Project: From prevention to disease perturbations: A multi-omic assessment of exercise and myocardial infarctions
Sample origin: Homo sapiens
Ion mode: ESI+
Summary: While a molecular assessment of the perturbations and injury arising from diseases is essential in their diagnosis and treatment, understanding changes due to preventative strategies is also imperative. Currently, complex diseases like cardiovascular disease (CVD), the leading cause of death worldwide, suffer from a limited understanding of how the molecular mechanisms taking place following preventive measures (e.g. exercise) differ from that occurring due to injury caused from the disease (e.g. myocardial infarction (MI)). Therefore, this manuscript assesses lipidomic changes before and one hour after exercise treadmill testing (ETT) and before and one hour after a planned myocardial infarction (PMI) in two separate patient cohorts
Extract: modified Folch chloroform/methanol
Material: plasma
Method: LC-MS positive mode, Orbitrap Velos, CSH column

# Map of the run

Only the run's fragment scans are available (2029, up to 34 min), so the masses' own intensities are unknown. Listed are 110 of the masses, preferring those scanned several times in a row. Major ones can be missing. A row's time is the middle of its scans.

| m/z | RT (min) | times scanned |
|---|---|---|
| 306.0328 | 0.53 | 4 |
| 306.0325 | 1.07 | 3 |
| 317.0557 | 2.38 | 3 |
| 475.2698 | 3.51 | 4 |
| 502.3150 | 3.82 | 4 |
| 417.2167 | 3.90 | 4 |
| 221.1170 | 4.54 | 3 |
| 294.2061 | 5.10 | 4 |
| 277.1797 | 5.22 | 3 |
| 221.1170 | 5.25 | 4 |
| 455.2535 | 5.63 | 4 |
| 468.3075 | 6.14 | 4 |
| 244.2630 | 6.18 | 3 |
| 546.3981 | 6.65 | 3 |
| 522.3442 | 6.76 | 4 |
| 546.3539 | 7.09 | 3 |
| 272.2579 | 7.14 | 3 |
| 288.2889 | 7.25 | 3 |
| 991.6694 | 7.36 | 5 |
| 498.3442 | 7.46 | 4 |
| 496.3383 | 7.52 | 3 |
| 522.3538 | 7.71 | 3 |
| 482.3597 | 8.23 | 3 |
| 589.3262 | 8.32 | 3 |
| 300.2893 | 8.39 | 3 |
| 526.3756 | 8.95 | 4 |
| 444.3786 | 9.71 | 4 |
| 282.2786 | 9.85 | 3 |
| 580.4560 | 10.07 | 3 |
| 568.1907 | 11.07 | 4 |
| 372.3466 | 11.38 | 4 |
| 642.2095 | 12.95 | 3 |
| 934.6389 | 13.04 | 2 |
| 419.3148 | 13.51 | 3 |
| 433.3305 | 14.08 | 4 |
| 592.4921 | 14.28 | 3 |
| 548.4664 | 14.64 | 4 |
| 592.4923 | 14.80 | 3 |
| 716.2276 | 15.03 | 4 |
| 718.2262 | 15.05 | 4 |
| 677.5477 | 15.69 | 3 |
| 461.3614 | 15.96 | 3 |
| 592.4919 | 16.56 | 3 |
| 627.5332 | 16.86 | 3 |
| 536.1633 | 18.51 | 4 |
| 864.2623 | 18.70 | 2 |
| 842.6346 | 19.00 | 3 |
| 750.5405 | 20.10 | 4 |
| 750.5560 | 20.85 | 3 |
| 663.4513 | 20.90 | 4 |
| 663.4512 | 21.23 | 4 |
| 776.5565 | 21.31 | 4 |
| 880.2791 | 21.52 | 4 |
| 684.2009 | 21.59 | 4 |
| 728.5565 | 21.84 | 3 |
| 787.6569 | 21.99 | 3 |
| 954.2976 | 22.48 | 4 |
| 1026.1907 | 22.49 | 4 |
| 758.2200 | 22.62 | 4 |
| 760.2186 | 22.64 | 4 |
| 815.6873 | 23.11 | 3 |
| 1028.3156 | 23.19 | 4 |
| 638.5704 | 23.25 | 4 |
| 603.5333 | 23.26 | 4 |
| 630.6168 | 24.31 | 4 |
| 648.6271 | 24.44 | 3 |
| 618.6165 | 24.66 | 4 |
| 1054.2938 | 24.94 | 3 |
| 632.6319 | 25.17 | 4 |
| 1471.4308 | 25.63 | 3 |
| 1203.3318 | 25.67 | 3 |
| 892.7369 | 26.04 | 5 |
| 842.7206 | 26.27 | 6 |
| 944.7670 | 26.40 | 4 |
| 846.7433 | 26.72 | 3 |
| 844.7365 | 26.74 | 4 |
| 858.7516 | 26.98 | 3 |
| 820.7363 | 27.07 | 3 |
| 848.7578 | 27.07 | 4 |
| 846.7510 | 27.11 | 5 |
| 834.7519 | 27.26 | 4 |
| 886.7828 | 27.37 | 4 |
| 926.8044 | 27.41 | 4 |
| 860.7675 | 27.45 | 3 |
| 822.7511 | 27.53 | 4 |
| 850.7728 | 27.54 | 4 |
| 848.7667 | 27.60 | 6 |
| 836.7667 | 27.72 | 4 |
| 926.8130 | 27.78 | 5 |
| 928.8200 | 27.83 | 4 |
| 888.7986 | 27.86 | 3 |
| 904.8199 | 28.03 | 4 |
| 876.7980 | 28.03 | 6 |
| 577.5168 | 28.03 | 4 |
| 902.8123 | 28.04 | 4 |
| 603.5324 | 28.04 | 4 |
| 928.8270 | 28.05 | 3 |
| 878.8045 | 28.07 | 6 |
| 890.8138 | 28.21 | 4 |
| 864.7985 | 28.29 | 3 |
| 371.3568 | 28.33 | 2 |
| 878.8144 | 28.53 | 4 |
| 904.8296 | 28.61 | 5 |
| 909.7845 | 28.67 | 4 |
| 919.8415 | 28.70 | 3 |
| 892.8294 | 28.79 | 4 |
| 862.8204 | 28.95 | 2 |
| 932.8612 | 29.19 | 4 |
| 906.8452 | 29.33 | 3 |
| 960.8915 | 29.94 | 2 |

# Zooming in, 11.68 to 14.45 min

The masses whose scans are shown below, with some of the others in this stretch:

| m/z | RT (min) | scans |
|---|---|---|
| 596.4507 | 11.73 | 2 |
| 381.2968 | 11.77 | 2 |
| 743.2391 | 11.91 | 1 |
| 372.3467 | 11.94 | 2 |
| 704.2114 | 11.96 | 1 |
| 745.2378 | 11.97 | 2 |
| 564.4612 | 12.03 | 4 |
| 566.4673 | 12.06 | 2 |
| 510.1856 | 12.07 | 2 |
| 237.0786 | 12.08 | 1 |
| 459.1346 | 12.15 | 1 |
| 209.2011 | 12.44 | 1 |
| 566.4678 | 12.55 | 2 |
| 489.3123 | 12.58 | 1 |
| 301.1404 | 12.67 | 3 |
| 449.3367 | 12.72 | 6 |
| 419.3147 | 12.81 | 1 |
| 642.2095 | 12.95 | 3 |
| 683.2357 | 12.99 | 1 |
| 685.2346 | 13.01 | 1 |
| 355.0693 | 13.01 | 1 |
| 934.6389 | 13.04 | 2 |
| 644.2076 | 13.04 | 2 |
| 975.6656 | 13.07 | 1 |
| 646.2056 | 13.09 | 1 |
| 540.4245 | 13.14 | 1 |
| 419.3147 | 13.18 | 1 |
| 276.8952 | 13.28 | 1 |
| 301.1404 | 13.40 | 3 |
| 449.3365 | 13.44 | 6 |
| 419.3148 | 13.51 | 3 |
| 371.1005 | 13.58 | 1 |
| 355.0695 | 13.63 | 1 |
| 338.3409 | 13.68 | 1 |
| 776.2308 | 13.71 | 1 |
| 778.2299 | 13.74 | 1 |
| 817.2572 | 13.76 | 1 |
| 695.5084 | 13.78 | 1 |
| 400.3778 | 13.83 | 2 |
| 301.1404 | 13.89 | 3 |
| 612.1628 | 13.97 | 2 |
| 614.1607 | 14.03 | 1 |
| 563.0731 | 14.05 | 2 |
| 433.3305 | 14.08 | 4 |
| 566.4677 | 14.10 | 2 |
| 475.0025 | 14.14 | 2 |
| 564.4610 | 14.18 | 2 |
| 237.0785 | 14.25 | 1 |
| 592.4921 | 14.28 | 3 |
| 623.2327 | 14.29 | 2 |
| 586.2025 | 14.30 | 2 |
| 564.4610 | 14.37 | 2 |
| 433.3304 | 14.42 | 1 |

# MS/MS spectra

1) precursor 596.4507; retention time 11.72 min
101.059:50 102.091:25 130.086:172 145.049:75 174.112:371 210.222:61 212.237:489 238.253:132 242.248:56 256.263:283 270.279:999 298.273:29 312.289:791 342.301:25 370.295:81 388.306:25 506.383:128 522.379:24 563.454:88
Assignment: Tentative composition C34H62NO7+.
Assigned peaks:
m/z 101.059 C5H9O2+
m/z 130.086 C6H12NO2+
m/z 145.049 C6H9O4+
m/z 174.112 C8H16NO3+
m/z 210.222 C14H28N+
m/z 212.237 C14H30N+
m/z 238.253 C16H32N+
m/z 242.248 C15H32NO+
m/z 256.263 C16H34NO+
m/z 270.279 C17H36NO+
m/z 312.289 C19H38NO2+
m/z 370.295 C21H40NO4+
m/z 506.383 C30H52NO5+

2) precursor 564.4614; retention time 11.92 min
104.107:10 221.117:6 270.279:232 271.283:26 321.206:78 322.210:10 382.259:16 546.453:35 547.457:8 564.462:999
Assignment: Best formula C34H61NO5 as [M+H]+; not identified further.
Assigned peaks:
m/z 104.107 C5H14NO+
m/z 270.279 C17H36NO+
m/z 321.206 C19H29O4+
m/z 382.259 C21H36NO5+
m/z 546.453 C34H60NO4+
m/z 564.462 C34H62NO5+ precursor

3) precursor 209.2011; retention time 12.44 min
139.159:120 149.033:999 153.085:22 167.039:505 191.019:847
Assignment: Reads as siloxane background ion. A better scan would help confirm this.

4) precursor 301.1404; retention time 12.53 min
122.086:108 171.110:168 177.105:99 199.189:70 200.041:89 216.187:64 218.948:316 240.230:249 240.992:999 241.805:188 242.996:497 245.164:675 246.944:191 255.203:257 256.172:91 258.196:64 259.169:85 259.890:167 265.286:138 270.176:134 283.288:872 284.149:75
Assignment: Tentative composition C16H22NaO4+. A better scan would help confirm this.

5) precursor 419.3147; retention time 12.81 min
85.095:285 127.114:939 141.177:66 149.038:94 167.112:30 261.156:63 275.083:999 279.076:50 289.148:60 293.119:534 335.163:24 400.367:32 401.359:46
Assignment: Tentative composition C26H43O4+. A better scan would help confirm this. Much of the strong signal is not assigned to this ion.

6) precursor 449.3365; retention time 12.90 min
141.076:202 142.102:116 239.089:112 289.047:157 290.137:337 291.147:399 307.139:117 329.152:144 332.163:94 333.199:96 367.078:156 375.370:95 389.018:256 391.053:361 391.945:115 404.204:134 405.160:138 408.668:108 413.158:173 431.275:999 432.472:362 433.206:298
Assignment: Tentative composition C26H45N2O4+. A better scan would help confirm this. Much of the strong signal is not assigned to this ion.

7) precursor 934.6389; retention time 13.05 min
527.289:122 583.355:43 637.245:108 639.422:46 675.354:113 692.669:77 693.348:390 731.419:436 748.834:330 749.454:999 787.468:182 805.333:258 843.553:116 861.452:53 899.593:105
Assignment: Tentative composition C56H88NO10+. A better scan would help confirm this.

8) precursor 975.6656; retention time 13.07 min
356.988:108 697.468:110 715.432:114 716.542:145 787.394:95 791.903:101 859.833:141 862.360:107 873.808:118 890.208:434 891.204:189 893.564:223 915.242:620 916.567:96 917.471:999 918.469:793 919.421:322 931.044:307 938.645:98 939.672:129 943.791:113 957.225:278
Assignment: Tentative composition C58H91N2O10+. Another ion of the same compound would help confirm this. Much of the strong signal is not assigned to this ion.

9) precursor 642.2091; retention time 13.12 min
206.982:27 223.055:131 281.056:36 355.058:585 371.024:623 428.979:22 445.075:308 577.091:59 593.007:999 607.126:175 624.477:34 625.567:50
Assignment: Reads as siloxane background ion. A better scan would help confirm this.

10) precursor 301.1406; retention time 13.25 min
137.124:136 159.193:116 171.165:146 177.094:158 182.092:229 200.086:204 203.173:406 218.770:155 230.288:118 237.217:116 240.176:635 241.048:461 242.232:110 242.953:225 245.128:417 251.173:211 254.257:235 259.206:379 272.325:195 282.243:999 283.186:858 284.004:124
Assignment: Tentative composition C16H22NaO4+. A better scan would help confirm this.

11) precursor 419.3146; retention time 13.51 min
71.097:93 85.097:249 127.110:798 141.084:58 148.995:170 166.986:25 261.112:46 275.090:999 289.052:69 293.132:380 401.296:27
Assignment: Ion formula C26H43O4+; adduct and structure open. A better scan would help confirm this. Much of the strong signal is not assigned to this ion.

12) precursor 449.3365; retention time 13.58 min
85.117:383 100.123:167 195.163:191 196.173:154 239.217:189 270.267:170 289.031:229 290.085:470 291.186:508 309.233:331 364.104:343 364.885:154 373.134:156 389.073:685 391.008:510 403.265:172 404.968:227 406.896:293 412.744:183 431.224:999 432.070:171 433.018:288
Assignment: Tentative composition C26H45N2O4+. A better scan would help confirm this. Much of the strong signal is not assigned to this ion.

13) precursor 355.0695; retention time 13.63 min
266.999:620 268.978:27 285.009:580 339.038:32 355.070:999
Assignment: Reads as siloxane background ion.

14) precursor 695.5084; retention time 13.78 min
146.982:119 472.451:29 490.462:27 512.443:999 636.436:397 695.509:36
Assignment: Ion C37H73N2NaO6P+, likely [M+Na]+ of C37H73N2O6P; structure open. Likely class: Sphingolipids.
Assigned peaks:
m/z 146.982 C2H5NaO4P+
m/z 512.443 C32H59NNaO2+
m/z 636.436 C34H64NNaO6P+
m/z 695.509 C37H73N2NaO6P+ precursor

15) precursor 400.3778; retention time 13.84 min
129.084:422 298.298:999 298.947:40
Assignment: Tentative composition C24H50NO3+. Much of the strong signal is not assigned to this ion.

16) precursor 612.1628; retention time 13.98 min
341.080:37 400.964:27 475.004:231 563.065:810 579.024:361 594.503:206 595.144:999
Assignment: Reads as siloxane background ion. A better scan would help confirm this.

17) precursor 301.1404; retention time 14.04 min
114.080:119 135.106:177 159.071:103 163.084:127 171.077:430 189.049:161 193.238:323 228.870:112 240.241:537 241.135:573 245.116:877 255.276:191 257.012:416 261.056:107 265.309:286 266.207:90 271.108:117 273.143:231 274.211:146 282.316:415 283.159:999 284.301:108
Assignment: Tentative composition C16H22NaO4+.

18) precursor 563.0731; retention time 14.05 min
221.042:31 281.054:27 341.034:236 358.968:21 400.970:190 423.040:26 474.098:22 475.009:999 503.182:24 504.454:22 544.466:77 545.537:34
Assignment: Reads as inorganic or metal-containing ion. A better scan would help confirm this.

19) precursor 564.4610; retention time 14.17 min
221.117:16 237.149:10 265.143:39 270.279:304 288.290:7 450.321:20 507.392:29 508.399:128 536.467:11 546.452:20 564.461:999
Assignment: Formula C34H61NO5 ([M+H]+), rings plus double bonds: 5. No structure assigned.
Assigned peaks:
m/z 221.117 C13H17O3+
m/z 265.143 C15H21O4+
m/z 270.279 C17H36NO+
m/z 450.321 C26H44NO5+
m/z 508.399 C30H54NO5+
m/z 546.452 C34H60NO4+
m/z 564.461 C34H62NO5+ precursor

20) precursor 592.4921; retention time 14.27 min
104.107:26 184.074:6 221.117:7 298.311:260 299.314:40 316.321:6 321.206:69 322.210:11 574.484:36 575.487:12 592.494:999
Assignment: Formula C36H65NO5 ([M+H]+), rings plus double bonds: 5. No structure assigned.
Assigned peaks:
m/z 104.107 C5H14NO+
m/z 298.311 C19H40NO+
m/z 321.206 C19H29O4+
m/z 574.484 C36H64NO4+
m/z 592.494 C36H66NO5+ precursor

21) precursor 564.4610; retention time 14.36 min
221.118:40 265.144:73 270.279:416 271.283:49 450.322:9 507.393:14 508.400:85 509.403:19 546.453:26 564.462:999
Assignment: Formula C34H61NO5 ([M+H]+), rings plus double bonds: 5. No structure assigned.
Assigned peaks:
m/z 221.118 C13H17O3+
m/z 265.144 C15H21O4+
m/z 270.279 C17H36NO+
m/z 508.400 C30H54NO5+
m/z 564.462 C34H62NO5+ precursor

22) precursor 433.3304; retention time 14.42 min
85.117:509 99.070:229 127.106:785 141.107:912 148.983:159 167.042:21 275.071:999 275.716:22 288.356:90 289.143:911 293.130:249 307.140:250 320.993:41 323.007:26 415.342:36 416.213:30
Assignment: Tentative composition C27H45O4+. A better scan would help confirm this. Much of the strong signal is not assigned to this ion.

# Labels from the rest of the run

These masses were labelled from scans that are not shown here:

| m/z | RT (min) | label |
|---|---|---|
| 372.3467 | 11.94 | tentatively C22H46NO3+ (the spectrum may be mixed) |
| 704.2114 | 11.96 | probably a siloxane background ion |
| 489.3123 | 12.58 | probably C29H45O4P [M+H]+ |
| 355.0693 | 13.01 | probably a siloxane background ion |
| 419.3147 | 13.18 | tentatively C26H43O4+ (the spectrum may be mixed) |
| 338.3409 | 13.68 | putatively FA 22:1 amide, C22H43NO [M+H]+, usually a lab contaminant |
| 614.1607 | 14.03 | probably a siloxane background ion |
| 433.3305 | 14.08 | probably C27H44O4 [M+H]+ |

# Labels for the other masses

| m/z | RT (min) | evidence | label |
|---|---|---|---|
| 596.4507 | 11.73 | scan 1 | tentatively C34H62NO7+ |
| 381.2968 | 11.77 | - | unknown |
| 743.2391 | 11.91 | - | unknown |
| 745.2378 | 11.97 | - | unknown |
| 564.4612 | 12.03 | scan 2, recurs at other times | probably C34H61NO5 [M+H]+ (perhaps background, or a peak's tail) |
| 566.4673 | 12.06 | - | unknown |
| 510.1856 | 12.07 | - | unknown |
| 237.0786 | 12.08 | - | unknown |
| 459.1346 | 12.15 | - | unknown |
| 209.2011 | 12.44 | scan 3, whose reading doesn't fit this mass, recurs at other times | unknown (perhaps background, or a peak's tail) |
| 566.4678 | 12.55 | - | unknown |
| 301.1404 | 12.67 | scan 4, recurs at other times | tentatively C16H22NaO4+ (perhaps background, or a peak's tail) |
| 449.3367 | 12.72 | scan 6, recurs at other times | tentatively C26H45N2O4+ (the spectrum may be mixed) (perhaps background, or a peak's tail) |
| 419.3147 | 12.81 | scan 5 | tentatively C26H43O4+ (the spectrum may be mixed) |
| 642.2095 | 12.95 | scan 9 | probably a siloxane background ion |
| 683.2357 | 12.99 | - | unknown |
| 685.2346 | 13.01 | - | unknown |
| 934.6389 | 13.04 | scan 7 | tentatively C56H88NO10+ |
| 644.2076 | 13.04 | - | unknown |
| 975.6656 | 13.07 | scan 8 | tentatively C58H91N2O10+ (the spectrum may be mixed) |
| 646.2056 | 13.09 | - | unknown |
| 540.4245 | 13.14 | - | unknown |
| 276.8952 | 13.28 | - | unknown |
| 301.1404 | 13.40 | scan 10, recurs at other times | tentatively C16H22NaO4+ (perhaps background, or a peak's tail) |
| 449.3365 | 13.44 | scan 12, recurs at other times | tentatively C26H45N2O4+ (the spectrum may be mixed) (perhaps background, or a peak's tail) |
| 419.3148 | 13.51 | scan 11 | probably C26H43O4+ (the spectrum may be mixed) |
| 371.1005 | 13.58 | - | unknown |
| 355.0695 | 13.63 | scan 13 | probably a siloxane background ion |
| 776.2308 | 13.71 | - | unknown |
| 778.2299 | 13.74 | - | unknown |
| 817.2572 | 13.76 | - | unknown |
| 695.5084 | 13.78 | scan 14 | probably C37H73N2O6P [M+Na]+ |
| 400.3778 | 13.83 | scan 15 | tentatively C24H50NO3+ (the spectrum may be mixed) |
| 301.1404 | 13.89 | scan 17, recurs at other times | tentatively C16H22NaO4+ (perhaps background, or a peak's tail) |
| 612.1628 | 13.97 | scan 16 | probably a siloxane background ion |
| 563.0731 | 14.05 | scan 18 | probably an inorganic or metal-containing ion |
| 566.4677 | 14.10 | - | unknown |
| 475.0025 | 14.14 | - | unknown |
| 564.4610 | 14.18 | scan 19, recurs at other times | probably C34H61NO5 [M+H]+ (perhaps background, or a peak's tail) |
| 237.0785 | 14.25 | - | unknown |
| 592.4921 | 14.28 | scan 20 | probably C36H65NO5 [M+H]+ |
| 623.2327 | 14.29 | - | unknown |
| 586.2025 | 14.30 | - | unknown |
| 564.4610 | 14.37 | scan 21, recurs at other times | probably C34H61NO5 [M+H]+ (perhaps background, or a peak's tail) |
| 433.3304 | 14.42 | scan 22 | tentatively C27H45O4+ (the spectrum may be mixed) |